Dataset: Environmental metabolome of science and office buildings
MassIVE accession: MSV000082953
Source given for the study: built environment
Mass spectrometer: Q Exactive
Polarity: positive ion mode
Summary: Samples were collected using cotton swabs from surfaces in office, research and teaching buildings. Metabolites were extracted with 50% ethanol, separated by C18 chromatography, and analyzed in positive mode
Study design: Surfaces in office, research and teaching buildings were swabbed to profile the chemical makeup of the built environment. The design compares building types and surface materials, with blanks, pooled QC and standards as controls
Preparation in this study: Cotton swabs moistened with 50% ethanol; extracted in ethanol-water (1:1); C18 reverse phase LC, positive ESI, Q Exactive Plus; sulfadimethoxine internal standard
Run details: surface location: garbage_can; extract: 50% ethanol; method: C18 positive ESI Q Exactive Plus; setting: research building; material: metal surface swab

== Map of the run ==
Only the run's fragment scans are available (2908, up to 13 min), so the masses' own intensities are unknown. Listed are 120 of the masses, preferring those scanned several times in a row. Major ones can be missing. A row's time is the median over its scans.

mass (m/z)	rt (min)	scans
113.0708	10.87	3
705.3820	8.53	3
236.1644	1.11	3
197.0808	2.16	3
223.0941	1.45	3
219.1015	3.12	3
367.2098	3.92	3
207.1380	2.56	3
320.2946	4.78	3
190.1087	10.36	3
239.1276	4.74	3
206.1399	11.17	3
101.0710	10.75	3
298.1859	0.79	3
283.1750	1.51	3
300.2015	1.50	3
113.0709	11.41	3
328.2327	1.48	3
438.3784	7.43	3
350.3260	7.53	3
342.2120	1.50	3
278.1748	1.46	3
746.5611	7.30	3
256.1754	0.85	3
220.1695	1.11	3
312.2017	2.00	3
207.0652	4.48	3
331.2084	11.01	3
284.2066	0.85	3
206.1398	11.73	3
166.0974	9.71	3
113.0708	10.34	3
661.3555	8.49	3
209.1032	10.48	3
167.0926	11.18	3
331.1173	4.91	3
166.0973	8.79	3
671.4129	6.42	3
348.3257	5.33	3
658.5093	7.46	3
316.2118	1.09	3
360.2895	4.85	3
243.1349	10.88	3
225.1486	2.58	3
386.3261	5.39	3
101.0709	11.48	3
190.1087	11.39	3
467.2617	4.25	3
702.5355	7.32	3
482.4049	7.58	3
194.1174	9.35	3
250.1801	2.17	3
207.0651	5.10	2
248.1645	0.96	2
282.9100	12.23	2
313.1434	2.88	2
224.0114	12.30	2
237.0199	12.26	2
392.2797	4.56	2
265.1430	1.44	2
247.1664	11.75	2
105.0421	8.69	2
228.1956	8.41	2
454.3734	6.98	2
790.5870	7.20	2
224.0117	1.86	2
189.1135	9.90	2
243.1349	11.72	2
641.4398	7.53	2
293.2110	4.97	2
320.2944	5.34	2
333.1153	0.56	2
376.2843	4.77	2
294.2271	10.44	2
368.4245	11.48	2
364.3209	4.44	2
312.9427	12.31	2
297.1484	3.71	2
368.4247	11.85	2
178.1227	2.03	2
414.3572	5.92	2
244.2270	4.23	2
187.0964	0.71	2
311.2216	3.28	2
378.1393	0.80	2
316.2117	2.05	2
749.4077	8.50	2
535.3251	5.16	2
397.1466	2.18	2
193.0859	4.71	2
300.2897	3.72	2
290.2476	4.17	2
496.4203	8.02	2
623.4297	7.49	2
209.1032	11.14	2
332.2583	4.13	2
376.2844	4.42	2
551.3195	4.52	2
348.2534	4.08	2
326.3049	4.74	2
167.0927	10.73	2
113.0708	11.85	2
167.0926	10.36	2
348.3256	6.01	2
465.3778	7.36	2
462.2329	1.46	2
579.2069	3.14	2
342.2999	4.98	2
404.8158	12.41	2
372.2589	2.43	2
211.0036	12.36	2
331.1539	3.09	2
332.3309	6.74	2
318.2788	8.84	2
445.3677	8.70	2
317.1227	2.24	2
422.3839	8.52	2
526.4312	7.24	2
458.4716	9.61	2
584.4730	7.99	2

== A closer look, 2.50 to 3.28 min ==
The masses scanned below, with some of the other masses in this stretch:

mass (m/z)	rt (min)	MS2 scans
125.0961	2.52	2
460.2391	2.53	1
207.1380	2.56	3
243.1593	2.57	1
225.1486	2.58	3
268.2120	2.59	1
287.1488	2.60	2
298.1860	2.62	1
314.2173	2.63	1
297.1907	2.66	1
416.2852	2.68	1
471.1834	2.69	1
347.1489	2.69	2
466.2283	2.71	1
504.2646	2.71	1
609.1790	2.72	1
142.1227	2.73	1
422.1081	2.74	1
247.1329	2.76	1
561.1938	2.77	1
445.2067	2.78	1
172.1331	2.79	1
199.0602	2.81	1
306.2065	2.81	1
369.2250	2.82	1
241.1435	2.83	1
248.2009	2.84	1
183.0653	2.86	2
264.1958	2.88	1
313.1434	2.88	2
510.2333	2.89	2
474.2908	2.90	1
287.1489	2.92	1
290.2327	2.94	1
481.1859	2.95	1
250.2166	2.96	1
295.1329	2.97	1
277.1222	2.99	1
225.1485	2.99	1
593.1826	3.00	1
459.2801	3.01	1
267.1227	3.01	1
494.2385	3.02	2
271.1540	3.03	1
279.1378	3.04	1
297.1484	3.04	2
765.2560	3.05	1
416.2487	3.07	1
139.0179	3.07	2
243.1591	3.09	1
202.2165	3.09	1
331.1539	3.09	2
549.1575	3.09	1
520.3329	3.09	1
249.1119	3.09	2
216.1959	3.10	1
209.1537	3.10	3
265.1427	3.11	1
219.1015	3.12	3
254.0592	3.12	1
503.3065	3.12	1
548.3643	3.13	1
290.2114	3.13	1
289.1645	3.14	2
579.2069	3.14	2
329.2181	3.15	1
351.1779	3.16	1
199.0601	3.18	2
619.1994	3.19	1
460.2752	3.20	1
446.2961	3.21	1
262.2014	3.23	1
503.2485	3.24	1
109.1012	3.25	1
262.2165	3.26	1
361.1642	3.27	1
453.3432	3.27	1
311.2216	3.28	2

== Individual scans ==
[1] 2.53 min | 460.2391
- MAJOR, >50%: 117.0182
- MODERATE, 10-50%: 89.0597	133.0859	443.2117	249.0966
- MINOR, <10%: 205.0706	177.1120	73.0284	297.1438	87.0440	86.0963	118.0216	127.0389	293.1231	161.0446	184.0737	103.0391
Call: [M+NH4]+ of C18H34O12; best candidate, uncertain: bis[2-[2-[2-(2-hydroxyethoxy)ethoxy]ethoxy]ethyl], O=C(OCCOCCOCCOCCO)C(=O)OCCOCCOCCOCCO.
Annotated peaks: 443.2117 C18H35O12+; 249.0966 C10H17O7+; 205.0706 C8H13O6+; 177.1120 C8H17O4+; 133.0859 C6H13O3+; 117.0182 C4H5O4+; 89.0597 C4H9O2+; 73.0284 C3H5O2+
Ranked candidates for C18H34O12 [M+NH4]+: bis[2-[2-[2-(2-hydroxyethoxy)ethoxy]ethoxy]ethyl], O=C(OCCOCCOCCOCCO)C(=O)OCCOCCOCCOCCO (0.52); O=C(O)C(=O)OCCOCCOCCOCCOCCOCCOCCOCCO (in silico) (0.03); not listed (0.45)

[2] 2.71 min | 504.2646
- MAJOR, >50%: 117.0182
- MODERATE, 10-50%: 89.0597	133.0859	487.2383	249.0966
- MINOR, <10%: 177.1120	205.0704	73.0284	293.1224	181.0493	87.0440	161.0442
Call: Mass differences fit NH3 to 487.2383. Candidate ion formulas, none certain: C20H42NO13+, score 0.83. The first would be C20H38O13 as [M+NH4]+. Under C20H42NO13+: assigned ions: 487.2383 C20H39O13+, 249.0966 C10H17O7+, 205.0704 C8H13O6+, 177.1120 C8H17O4+, 133.0859 C6H13O3+, 117.0182 C4H5O4+, 89.0597 C4H9O2+, 73.0284 C3H5O2+.

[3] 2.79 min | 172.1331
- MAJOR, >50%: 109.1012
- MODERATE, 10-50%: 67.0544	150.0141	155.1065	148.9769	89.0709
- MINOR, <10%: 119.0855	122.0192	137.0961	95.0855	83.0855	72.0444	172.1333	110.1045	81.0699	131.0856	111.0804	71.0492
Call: C9H18NO2+; most likely C9H14O2 as [M+NH4]+. No structure assigned.
Annotated peaks: 172.1333 C9H18NO2+ (precursor); 155.1065 C9H15O2+; 137.0961 C9H13O+; 119.0855 C9H11+; 109.1012 C8H13+; 95.0855 C7H11+; 83.0855 C6H11+; 81.0699 C6H9+; 67.0544 C5H7+

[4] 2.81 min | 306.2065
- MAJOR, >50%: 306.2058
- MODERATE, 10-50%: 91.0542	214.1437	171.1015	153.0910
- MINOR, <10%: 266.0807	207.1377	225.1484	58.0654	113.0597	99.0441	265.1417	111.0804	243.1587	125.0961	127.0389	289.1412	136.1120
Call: The ion is C18H28NO3+.
Annotated peaks: 306.2058 C18H28NO3+ (precursor); 225.1484 C13H21O3+; 214.1437 C11H20NO3+; 207.1377 C13H19O2+; 171.1015 C9H15O3+; 153.0910 C9H13O2+; 136.1120 C9H14N+; 127.0389 C6H7O3+; 125.0961 C8H13O+; 113.0597 C6H9O2+; 111.0804 C7H11O+; 99.0441 C5H7O2+; 91.0542 C7H7+; 58.0654 C3H8N+

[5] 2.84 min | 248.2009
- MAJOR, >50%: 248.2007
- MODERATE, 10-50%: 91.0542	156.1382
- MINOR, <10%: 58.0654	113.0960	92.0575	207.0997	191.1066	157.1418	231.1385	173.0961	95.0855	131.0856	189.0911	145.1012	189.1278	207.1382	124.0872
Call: C16H26NO+; most likely C16H26NO as [M]+. No structure assigned.
Annotated peaks: 248.2007 C16H26NO+ (precursor); 156.1382 C9H18NO+; 113.0960 C7H13O+; 91.0542 C7H7+; 58.0654 C3H8N+
Ranked candidates for C16H26NO [M]+: CC(=O)CCCCC[N+](C)(C)Cc1ccccc1 (in silico) (0.23); not listed (0.77)

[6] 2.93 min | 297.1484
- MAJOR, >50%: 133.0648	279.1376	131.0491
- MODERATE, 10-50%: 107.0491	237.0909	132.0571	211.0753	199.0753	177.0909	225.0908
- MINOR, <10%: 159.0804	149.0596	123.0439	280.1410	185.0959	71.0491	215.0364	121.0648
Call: The ion is C19H21O3+.
Annotated peaks: 279.1376 C19H19O2+; 237.0909 C16H13O2+; 225.0908 C15H13O2+; 211.0753 C14H11O2+; 199.0753 C13H11O2+; 185.0959 C13H13O+; 177.0909 C11H13O2+; 159.0804 C11H11O+; 149.0596 C9H9O2+; 133.0648 C9H9O+; 132.0571 C9H8O+•; 131.0491 C9H7O+; 123.0439 C7H7O2+; 121.0648 C8H9O+; 107.0491 C7H7O+; 71.0491 C4H7O+

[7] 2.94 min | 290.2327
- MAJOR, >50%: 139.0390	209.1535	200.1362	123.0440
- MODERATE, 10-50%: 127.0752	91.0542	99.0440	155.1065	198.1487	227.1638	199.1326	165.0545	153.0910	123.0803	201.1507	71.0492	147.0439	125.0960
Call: Best ion formula, uncertain: C15H32NO4+.
Annotated peaks: 227.1638 C13H23O3+; 209.1535 C13H21O2+; 155.1065 C9H15O2+; 153.0910 C9H13O2+; 127.0752 C7H11O2+; 125.0960 C8H13O+; 123.0803 C8H11O+; 123.0440 C7H7O2+; 99.0440 C5H7O2+; 91.0542 C7H7+; 71.0492 C4H7O+

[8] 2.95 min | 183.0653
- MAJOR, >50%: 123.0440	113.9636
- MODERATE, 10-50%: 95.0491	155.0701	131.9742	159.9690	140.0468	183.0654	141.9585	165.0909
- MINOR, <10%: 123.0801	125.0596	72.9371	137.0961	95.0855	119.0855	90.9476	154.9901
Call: [M+H]+ of C9H10O4; a weak lead is Syringaldehyde, COc1cc(C=O)cc(OC)c1O or something close to it. Class: Phenols.
Annotated peaks: 183.0654 C9H11O4+ (precursor); 155.0701 C8H11O3+; 140.0468 C7H8O3+•; 125.0596 C7H9O2+; 123.0440 C7H7O2+; 95.0855 C7H11+; 95.0491 C6H7O+
Ranked candidates for C9H10O4 [M+H]+: Syringaldehyde, COc1cc(C=O)cc(OC)c1O (0.19); not listed (0.81)

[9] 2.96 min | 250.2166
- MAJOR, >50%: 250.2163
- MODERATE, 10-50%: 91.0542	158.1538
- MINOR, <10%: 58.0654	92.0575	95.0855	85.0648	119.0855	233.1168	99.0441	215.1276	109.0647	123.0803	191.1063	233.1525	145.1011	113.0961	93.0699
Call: C16H28NO+; most likely C16H27NO as [M+H]+. No structure assigned.
Annotated peaks: 250.2163 C16H28NO+ (precursor); 158.1538 C9H20NO+; 119.0855 C9H11+; 95.0855 C7H11+; 91.0542 C7H7+; 85.0648 C5H9O+; 58.0654 C3H8N+

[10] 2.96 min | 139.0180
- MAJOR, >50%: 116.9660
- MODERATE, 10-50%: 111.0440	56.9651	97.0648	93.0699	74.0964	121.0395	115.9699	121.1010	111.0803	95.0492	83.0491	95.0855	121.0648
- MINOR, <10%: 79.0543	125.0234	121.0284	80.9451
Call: Unknown.

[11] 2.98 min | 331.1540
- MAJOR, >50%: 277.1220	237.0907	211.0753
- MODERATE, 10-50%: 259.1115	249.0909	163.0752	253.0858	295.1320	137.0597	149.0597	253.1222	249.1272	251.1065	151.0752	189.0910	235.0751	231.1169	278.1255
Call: The ion is C19H23O5+.
Annotated peaks: 295.1320 C19H19O3+; 277.1220 C19H17O2+; 259.1115 C19H15O+; 253.1222 C17H17O2+; 253.0858 C16H13O3+; 251.1065 C17H15O2+; 249.1272 C18H17O+; 249.0909 C17H13O2+; 237.0907 C16H13O2+; 235.0751 C16H11O2+; 231.1169 C18H15+; 211.0753 C14H11O2+; 189.0910 C12H13O2+; 163.0752 C10H11O2+; 151.0752 C9H11O2+; 149.0597 C9H9O2+; 137.0597 C8H9O2+

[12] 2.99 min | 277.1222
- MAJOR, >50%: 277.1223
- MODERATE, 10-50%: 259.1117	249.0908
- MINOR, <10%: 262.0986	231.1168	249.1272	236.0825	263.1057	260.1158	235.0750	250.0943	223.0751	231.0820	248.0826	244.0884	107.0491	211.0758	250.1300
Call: The ion is C19H17O2+. May be an in-source fragment.
Annotated peaks: 277.1223 C19H17O2+ (precursor); 263.1057 C18H15O2+; 262.0986 C18H14O2+•; 259.1117 C19H15O+; 249.1272 C18H17O+; 249.0908 C17H13O2+; 236.0825 C16H12O2+•; 235.0750 C16H11O2+; 231.1168 C18H15+; 223.0751 C15H11O2+; 211.0758 C14H11O2+; 107.0491 C7H7O+

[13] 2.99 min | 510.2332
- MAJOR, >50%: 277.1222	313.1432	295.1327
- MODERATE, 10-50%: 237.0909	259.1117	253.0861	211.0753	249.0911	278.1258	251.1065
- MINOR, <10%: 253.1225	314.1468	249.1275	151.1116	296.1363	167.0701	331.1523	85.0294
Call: C25H36NO10+; most likely C25H32O10 as [M+NH4]+. No structure assigned.
Annotated peaks: 313.1432 C19H21O4+; 277.1222 C19H17O2+; 259.1117 C19H15O+; 253.1225 C17H17O2+; 253.0861 C16H13O3+; 251.1065 C17H15O2+; 249.1275 C18H17O+; 249.0911 C17H13O2+; 237.0909 C16H13O2+; 211.0753 C14H11O2+; 167.0701 C9H11O3+; 151.1116 C10H15O+

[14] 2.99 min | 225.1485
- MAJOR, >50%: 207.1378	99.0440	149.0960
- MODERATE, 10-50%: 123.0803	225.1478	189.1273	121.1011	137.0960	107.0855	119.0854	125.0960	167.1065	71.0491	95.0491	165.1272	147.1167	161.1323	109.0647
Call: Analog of 7-methylidene-10-oxo-4-propan-2-ylundec-5-enoic acid (C=C(C=CC(CCC(=O)O)C(C)C)CCC(C)=O); mass difference -28.0313, -C2H4. (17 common, 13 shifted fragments) So [M+H]+ of C13H20O3. Treat the relationship as a lead only.
Annotated peaks: 225.1478 C13H21O3+ (precursor); 207.1378 C13H19O2+; 189.1273 C13H17O+; 167.1065 C10H15O2+; 165.1272 C11H17O+; 161.1323 C12H17+; 149.0960 C10H13O+; 147.1167 C11H15+; 137.0960 C9H13O+; 123.0803 C8H11O+; 121.1011 C9H13+; 119.0854 C9H11+; 109.0647 C7H9O+; 107.0855 C8H11+; 99.0440 C5H7O2+; 95.0491 C6H7O+

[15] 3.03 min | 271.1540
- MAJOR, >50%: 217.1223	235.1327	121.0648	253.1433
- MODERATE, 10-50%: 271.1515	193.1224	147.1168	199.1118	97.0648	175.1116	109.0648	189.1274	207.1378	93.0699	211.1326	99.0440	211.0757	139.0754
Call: The ion is C14H23O5+.
Annotated peaks: 271.1515 C14H23O5+ (precursor); 253.1433 C14H21O4+; 235.1327 C14H19O3+; 217.1223 C14H17O2+; 211.1326 C12H19O3+; 207.1378 C13H19O2+; 199.1118 C14H15O+; 193.1224 C12H17O2+; 189.1274 C13H17O+; 175.1116 C12H15O+; 147.1168 C11H15+; 139.0754 C8H11O2+; 121.0648 C8H9O+; 109.0648 C7H9O+; 99.0440 C5H7O2+; 97.0648 C6H9O+; 93.0699 C7H9+

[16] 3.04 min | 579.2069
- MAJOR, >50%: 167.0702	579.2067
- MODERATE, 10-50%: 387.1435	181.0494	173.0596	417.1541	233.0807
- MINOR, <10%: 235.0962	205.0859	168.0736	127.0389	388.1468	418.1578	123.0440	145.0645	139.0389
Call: The ion is C28H35O13+.
Annotated peaks: 579.2067 C28H35O13+ (precursor); 417.1541 C22H25O8+; 387.1435 C21H23O7+; 235.0962 C13H15O4+; 233.0807 C13H13O4+; 205.0859 C12H13O3+; 181.0494 C9H9O4+; 173.0596 C11H9O2+; 167.0702 C9H11O3+; 127.0389 C6H7O3+
Ranked candidates for C28H36O14 [M+H-H2O]+: COc1cc(C2OCC3(OC4OC(CO)C(O)C(O)C4O)C(c4cc(OC)c(O)c(OC)c4)OCC23)cc(OC)c1O (0.15); not listed (0.85)

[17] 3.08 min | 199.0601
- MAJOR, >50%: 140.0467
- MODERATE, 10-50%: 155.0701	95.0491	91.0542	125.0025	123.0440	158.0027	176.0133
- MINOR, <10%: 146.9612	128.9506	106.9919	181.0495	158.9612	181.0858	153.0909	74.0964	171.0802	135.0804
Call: C9H11O5+; most likely C9H10O5 as [M+H]+. No structure assigned.
Annotated peaks: 181.0495 C9H9O4+; 155.0701 C8H11O3+; 140.0467 C7H8O3+•; 123.0440 C7H7O2+; 95.0491 C6H7O+; 91.0542 C7H7+
Ranked candidates for C9H10O5 [M+H]+: Syringic acid, COc1cc(C(=O)O)cc(OC)c1O (0.10); 3-Hydroxy-4,5-dimethoxybenzoic acid, COc1cc(C(=O)O)cc(O)c1OC (0.08); not listed (0.82)

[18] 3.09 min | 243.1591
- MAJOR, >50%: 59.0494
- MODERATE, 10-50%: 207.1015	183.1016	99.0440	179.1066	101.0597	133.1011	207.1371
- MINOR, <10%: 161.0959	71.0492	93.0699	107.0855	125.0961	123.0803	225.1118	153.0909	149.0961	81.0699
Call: The ion is C13H23O4+.
Annotated peaks: 207.1371 C13H19O2+; 183.1016 C10H15O3+; 179.1066 C11H15O2+; 161.0959 C11H13O+; 153.0909 C9H13O2+; 149.0961 C10H13O+; 133.1011 C10H13+; 125.0961 C8H13O+; 123.0803 C8H11O+; 107.0855 C8H11+; 101.0597 C5H9O2+; 99.0440 C5H7O2+; 93.0699 C7H9+; 81.0699 C6H9+; 71.0492 C4H7O+; 59.0494 C3H7O+

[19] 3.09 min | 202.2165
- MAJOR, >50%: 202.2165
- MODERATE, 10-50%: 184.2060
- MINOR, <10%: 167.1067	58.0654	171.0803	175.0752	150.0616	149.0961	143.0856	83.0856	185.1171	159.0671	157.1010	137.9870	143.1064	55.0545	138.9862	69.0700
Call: C12H28NO+; most likely C12H27NO as [M+H]+. No structure assigned.
Annotated peaks: 202.2165 C12H28NO+ (precursor); 184.2060 C12H26N+; 83.0856 C6H11+; 69.0700 C5H9+; 58.0654 C3H8N+; 55.0545 C4H7+
Ranked candidates for C12H27NO [M+H]+: 1-(dimethylamino)decan-5-ol, CCCCCC(O)CCCCN(C)C (0.08); 1-aminododecan-2-ol, CCCCCCCCCCC(O)CN (0.06); not listed (0.86)

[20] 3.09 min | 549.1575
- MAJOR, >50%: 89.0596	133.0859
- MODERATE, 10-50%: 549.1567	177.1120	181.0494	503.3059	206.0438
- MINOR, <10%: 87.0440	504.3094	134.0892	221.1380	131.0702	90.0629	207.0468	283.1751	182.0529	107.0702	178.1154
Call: C24H30NaO13+; most likely C24H30O13 as [M+Na]+. No structure assigned.
Annotated peaks: 549.1567 C24H30NaO13+ (precursor); 221.1380 C10H21O5+; 181.0494 C9H9O4+; 177.1120 C8H17O4+; 133.0859 C6H13O3+; 131.0702 C6H11O3+; 89.0596 C4H9O2+; 87.0440 C4H7O2+
Ranked candidates for C24H30O13 [M+Na]+: COc1cc(C(=O)OCC2OC(Oc3c(OC)cc(CO)cc3OC)C(O)C(O)C2O)cc(OC)c1O (in silico) (0.17); COc1cc(C(=O)OCC2OC(Oc3cc(OC)c(OC)c(OC)c3)C(O)C(O)C2O)cc(OC)c1O (0.05); not listed (0.78)

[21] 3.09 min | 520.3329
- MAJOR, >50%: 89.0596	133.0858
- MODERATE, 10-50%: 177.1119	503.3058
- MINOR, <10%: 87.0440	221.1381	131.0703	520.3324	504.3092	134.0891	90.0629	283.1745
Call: [M+NH4]+, C22H46O12, OCCOCCOCCOCCOCCOCCOCCOCCOCCOCCOCCO, undecaethylene glycol [level 2].
Annotated peaks: 520.3324 C22H50NO12+ (precursor); 503.3058 C22H47O12+; 221.1381 C10H21O5+ (*CCOCCOCCOCCOCCO); 177.1119 C8H17O4+ (*CCOCCOCCOCCO); 133.0858 C6H13O3+ (*CCOCCOCCO); 131.0703 C6H11O3+; 89.0596 C4H9O2+ (*CCOCCO); 87.0440 C4H7O2+

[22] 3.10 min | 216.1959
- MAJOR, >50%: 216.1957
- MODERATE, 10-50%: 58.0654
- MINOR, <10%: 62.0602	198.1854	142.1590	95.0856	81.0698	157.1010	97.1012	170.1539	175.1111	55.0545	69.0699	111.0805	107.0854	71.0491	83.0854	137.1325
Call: The ion is C12H26NO2+.
Annotated peaks: 216.1957 C12H26NO2+ (precursor); 198.1854 C12H24NO+; 170.1539 C10H20NO+; 142.1590 C9H20N+; 137.1325 C10H17+; 111.0805 C7H11O+; 107.0854 C8H11+; 97.1012 C7H13+; 95.0856 C7H11+; 83.0854 C6H11+; 81.0698 C6H9+; 71.0491 C4H7O+; 69.0699 C5H9+; 62.0602 C2H8NO+; 58.0654 C3H8N+; 55.0545 C4H7+

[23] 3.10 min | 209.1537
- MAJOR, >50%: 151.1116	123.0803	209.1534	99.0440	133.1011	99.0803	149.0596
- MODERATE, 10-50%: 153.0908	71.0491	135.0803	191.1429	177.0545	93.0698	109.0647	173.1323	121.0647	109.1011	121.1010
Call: The ion is C13H21O2+.
Annotated peaks: 209.1534 C13H21O2+ (precursor); 191.1429 C13H19O+; 173.1323 C13H17+; 153.0908 C9H13O2+; 151.1116 C10H15O+; 135.0803 C9H11O+; 133.1011 C10H13+; 123.0803 C8H11O+; 121.1010 C9H13+; 121.0647 C8H9O+; 109.1011 C8H13+; 109.0647 C7H9O+; 99.0803 C6H11O+; 99.0440 C5H7O2+; 93.0698 C7H9+; 71.0491 C4H7O+

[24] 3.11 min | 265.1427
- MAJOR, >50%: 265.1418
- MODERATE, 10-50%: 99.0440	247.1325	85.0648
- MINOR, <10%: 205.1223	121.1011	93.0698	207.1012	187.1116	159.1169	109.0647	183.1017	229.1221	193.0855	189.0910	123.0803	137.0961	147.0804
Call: The ion is C15H21O4+.
Annotated peaks: 265.1418 C15H21O4+ (precursor); 247.1325 C15H19O3+; 229.1221 C15H17O2+; 207.1012 C12H15O3+; 205.1223 C13H17O2+; 193.0855 C11H13O3+; 189.0910 C12H13O2+; 187.1116 C13H15O+; 183.1017 C10H15O3+; 159.1169 C12H15+; 147.0804 C10H11O+; 137.0961 C9H13O+; 123.0803 C8H11O+; 121.1011 C9H13+; 109.0647 C7H9O+; 99.0440 C5H7O2+; 93.0698 C7H9+; 85.0648 C5H9O+

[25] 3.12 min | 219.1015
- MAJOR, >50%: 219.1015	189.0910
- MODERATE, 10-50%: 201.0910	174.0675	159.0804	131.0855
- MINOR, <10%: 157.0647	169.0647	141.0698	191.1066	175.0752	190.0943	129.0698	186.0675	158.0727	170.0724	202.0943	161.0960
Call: The ion is C13H15O3+.
Annotated peaks: 219.1015 C13H15O3+ (precursor); 201.0910 C13H13O2+; 191.1066 C12H15O2+; 189.0910 C12H13O2+; 175.0752 C11H11O2+; 174.0675 C11H10O2+•; 169.0647 C12H9O+; 159.0804 C11H11O+; 157.0647 C11H9O+; 141.0698 C11H9+; 131.0855 C10H11+; 129.0698 C10H9+

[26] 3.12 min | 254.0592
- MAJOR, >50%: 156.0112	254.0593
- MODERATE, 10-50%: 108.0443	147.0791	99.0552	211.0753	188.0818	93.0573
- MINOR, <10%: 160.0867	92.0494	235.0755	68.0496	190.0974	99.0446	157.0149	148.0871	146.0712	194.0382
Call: C10H12N3O3S+; most likely C10H11N3O3S as [M+H]+. No structure assigned.
Annotated peaks: 254.0593 C10H12N3O3S+ (precursor); 190.0974 C10H12N3O+; 188.0818 C10H10N3O+; 160.0867 C9H10N3+; 156.0112 C6H6NO2S+; 147.0791 C8H9N3+•; 108.0443 C6H6NO+; 99.0552 C4H7N2O+; 93.0573 C6H7N+•; 92.0494 C6H6N+; 68.0496 C4H6N+

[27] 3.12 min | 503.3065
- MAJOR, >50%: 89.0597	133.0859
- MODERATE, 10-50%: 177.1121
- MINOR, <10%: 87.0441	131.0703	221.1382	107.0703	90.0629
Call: Elutes with scan 21, and the two masses fit one molecule, C22H46O12, as [M+NH4]+ there and [M+H]+ here. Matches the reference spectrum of undecaethylene glycol. Formula C22H46O12, ion [M+H]+, structure C(COCCOCCOCCOCCOCCOCCOCCOCCOCCO)OCCO.
Annotated peaks: 221.1382 C10H21O5+ (*CCOCCOCCOCCOCCO); 177.1121 C8H17O4+ (*CCOCCOCCOCCO); 133.0859 C6H13O3+ (*CCOCCOCCO); 131.0703 C6H11O3+; 107.0703 C4H11O3+ (*OCCOCCO); 89.0597 C4H9O2+ (*CCOCCO); 87.0441 C4H7O2+

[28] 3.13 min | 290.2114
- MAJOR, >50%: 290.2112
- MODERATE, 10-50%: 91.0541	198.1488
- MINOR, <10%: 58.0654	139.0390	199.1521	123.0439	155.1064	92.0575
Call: C18H28NO2+; most likely C18H28NO2 as [M]+. No structure assigned.
Annotated peaks: 290.2112 C18H28NO2+ (precursor); 198.1488 C11H20NO2+; 123.0439 C7H7O2+; 91.0541 C7H7+; 58.0654 C3H8N+

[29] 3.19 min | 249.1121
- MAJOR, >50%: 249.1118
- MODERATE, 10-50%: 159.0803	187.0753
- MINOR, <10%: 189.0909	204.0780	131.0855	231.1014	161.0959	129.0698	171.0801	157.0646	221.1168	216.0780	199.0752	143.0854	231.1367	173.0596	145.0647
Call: The ion is C14H17O4+.
Annotated peaks: 249.1118 C14H17O4+ (precursor); 231.1014 C14H15O3+; 221.1168 C13H17O3+; 216.0780 C13H12O3+•; 204.0780 C12H12O3+•; 199.0752 C13H11O2+; 189.0909 C12H13O2+; 187.0753 C12H11O2+; 173.0596 C11H9O2+; 171.0801 C12H11O+; 161.0959 C11H13O+; 159.0803 C11H11O+; 157.0646 C11H9O+; 145.0647 C10H9O+; 143.0854 C11H11+; 131.0855 C10H11+; 129.0698 C10H9+

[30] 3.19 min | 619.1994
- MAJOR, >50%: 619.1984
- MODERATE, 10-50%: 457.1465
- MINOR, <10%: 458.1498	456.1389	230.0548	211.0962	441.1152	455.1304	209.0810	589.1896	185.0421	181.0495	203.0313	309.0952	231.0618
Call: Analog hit: Eleutheroside E | COc1cc(C2OCC3C(c4cc(OC)c(OC5OC(CO)C(O)C(O)C5O)c(OC)c4)OCC23)cc(OC)c1OC1OC(CO)C(O)C(O)C1O | [M+Na]+ | delta -146.0579 | -C6H10O4. (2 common, 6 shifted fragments) So [M+Na]+ of C28H36O14. The scaffold is a hypothesis.
Annotated peaks: 619.1984 C28H36NaO14+ (precursor); 457.1465 C22H26NaO9+; 456.1389 C22H25NaO9+•; 455.1304 C22H24NaO9+; 441.1152 C21H22NaO9+; 309.0952 C13H18NaO7+; 185.0421 C6H10NaO5+; 181.0495 C9H9O4+

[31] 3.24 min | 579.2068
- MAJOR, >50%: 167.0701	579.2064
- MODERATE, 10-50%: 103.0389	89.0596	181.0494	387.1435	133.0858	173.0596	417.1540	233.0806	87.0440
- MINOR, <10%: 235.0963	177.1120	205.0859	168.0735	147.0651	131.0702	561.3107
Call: The ion is C28H35O13+.
Annotated peaks: 579.2064 C28H35O13+ (precursor); 417.1540 C22H25O8+; 387.1435 C21H23O7+; 235.0963 C13H15O4+; 233.0806 C13H13O4+; 205.0859 C12H13O3+; 181.0494 C9H9O4+; 177.1120 C8H17O4+; 173.0596 C11H9O2+; 167.0701 C9H11O3+; 147.0651 C6H11O4+; 133.0858 C6H13O3+; 131.0702 C6H11O3+; 103.0389 C4H7O3+; 89.0596 C4H9O2+; 87.0440 C4H7O2+

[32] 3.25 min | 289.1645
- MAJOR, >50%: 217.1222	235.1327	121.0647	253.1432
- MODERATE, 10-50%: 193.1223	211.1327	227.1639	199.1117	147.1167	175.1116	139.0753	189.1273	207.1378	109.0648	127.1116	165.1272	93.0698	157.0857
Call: C14H25O6+; most likely C14H24O6 as [M+H]+. No structure assigned.
Annotated peaks: 253.1432 C14H21O4+; 235.1327 C14H19O3+; 227.1639 C13H23O3+; 217.1222 C14H17O2+; 211.1327 C12H19O3+; 207.1378 C13H19O2+; 199.1117 C14H15O+; 193.1223 C12H17O2+; 189.1273 C13H17O+; 175.1116 C12H15O+; 165.1272 C11H17O+; 157.0857 C8H13O3+; 147.1167 C11H15+; 139.0753 C8H11O2+; 127.1116 C8H15O+; 121.0647 C8H9O+; 109.0648 C7H9O+; 93.0698 C7H9+
Ranked candidates for C14H24O6 [M+H]+: 3,10-dihydroxy-4,9-dimethyldodec-6-enedioic acid, CC(CC=CCC(C)C(O)CC(=O)O)C(O)CC(=O)O (0.30); not listed (0.70)

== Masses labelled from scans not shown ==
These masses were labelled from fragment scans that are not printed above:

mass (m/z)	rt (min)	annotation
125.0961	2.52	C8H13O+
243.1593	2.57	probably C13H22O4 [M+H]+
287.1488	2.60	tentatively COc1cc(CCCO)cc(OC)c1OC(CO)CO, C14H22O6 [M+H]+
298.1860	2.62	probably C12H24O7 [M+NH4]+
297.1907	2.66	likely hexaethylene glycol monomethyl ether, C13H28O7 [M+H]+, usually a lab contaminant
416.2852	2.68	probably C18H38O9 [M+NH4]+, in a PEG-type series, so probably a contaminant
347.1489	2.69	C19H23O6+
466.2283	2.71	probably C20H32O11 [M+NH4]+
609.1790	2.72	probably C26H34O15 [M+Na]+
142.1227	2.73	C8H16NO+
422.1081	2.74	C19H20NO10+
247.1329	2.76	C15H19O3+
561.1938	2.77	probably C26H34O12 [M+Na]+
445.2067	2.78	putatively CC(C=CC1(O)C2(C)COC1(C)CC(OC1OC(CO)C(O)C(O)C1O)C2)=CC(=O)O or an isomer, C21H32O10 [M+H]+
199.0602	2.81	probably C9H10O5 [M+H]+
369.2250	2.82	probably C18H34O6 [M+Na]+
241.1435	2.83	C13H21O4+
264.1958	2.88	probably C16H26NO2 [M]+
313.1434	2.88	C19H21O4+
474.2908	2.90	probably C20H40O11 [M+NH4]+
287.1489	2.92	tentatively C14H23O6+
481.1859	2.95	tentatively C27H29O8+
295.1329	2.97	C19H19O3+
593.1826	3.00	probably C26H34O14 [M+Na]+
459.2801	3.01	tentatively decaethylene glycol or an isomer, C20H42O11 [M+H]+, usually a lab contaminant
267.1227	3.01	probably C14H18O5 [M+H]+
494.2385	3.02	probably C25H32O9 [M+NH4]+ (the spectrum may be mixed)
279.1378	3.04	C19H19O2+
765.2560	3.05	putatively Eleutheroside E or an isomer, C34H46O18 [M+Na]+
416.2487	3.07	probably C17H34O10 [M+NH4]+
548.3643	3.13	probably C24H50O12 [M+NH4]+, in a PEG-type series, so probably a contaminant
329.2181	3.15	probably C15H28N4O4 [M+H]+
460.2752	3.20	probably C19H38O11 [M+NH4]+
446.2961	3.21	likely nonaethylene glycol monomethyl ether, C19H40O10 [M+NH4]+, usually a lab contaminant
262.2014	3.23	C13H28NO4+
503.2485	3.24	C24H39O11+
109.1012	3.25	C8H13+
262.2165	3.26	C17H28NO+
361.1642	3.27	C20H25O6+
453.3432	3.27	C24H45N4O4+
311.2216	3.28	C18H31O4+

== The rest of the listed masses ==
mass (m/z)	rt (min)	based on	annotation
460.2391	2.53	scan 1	tentatively bis[2-[2-[2-(2-hydroxyethoxy)ethoxy]ethoxy]ethyl], C18H34O12 [M+NH4]+, usually a lab contaminant
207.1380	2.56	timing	probably [M+H-2H2O]+ of the molecule that gives 243.1593 (C13H22O4)
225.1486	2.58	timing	probably [M+H-H2O]+ of the molecule that gives 243.1593 (C13H22O4)
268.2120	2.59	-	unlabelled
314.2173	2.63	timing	probably [M+NH4]+ of the molecule that gives 297.1907 (likely hexaethylene glycol monomethyl ether), usually a lab contaminant
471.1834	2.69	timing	probably [M+Na]+ of the molecule that gives 466.2283 (C20H32O11)
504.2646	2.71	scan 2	unlabelled
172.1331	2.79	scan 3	probably C9H14O2 [M+NH4]+
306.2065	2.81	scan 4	C18H28NO3+
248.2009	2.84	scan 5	probably C16H26NO [M]+
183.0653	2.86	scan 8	tentatively Syringaldehyde or an isomer, C9H10O4 [M+H]+
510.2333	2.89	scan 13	probably C25H32O10 [M+NH4]+
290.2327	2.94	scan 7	tentatively C15H32NO4+
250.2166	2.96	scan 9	probably C16H27NO [M+H]+
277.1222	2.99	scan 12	C19H17O2+
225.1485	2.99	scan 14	probably C13H20O3 [M+H]+
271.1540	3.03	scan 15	C14H23O5+
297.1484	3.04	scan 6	C19H21O3+
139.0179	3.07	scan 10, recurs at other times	unlabelled (perhaps background, or a peak's tail)
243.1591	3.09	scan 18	C13H23O4+
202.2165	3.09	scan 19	probably C12H27NO [M+H]+
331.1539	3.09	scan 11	C19H23O5+
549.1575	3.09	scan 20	probably C24H30O13 [M+Na]+
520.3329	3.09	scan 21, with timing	probably [M+NH4]+ of the molecule that gives 503.3065 (putatively undecaethylene glycol), usually a lab contaminant
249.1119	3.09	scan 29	C14H17O4+
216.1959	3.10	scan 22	C12H26NO2+
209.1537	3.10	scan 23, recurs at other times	C13H21O2+ (perhaps background, or a peak's tail)
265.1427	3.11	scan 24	C15H21O4+
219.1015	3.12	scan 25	C13H15O3+
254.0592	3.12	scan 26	probably C10H11N3O3S [M+H]+
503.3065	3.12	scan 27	putatively undecaethylene glycol, C22H46O12 [M+H]+, usually a lab contaminant
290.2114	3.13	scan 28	probably C18H28NO2 [M]+
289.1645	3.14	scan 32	probably C14H24O6 [M+H]+
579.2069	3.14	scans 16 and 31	C28H35O13+
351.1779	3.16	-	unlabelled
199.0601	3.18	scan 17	probably C9H10O5 [M+H]+
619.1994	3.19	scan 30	probably C28H36O14 [M+Na]+

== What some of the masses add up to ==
- At 2.57 min, 3 masses probably come from one molecule, C13H22O4: 243.1593 [M+H]+, 225.1486 [M+H-H2O]+ and 207.1380 [M+H-2H2O]+.
- At 2.66 min, 2 masses probably come from one molecule, likely hexaethylene glycol monomethyl ether (C13H28O7), usually a lab contaminant: 297.1907 [M+H]+ and 314.2173 [M+NH4]+.
- At 2.71 min, 2 masses probably come from one molecule, C20H32O11: 466.2283 [M+NH4]+ and 471.1834 [M+Na]+.
- At 3.12 min, 2 masses probably come from one molecule, putatively undecaethylene glycol (C22H46O12), usually a lab contaminant: 503.3065 [M+H]+ and 520.3329 [M+NH4]+.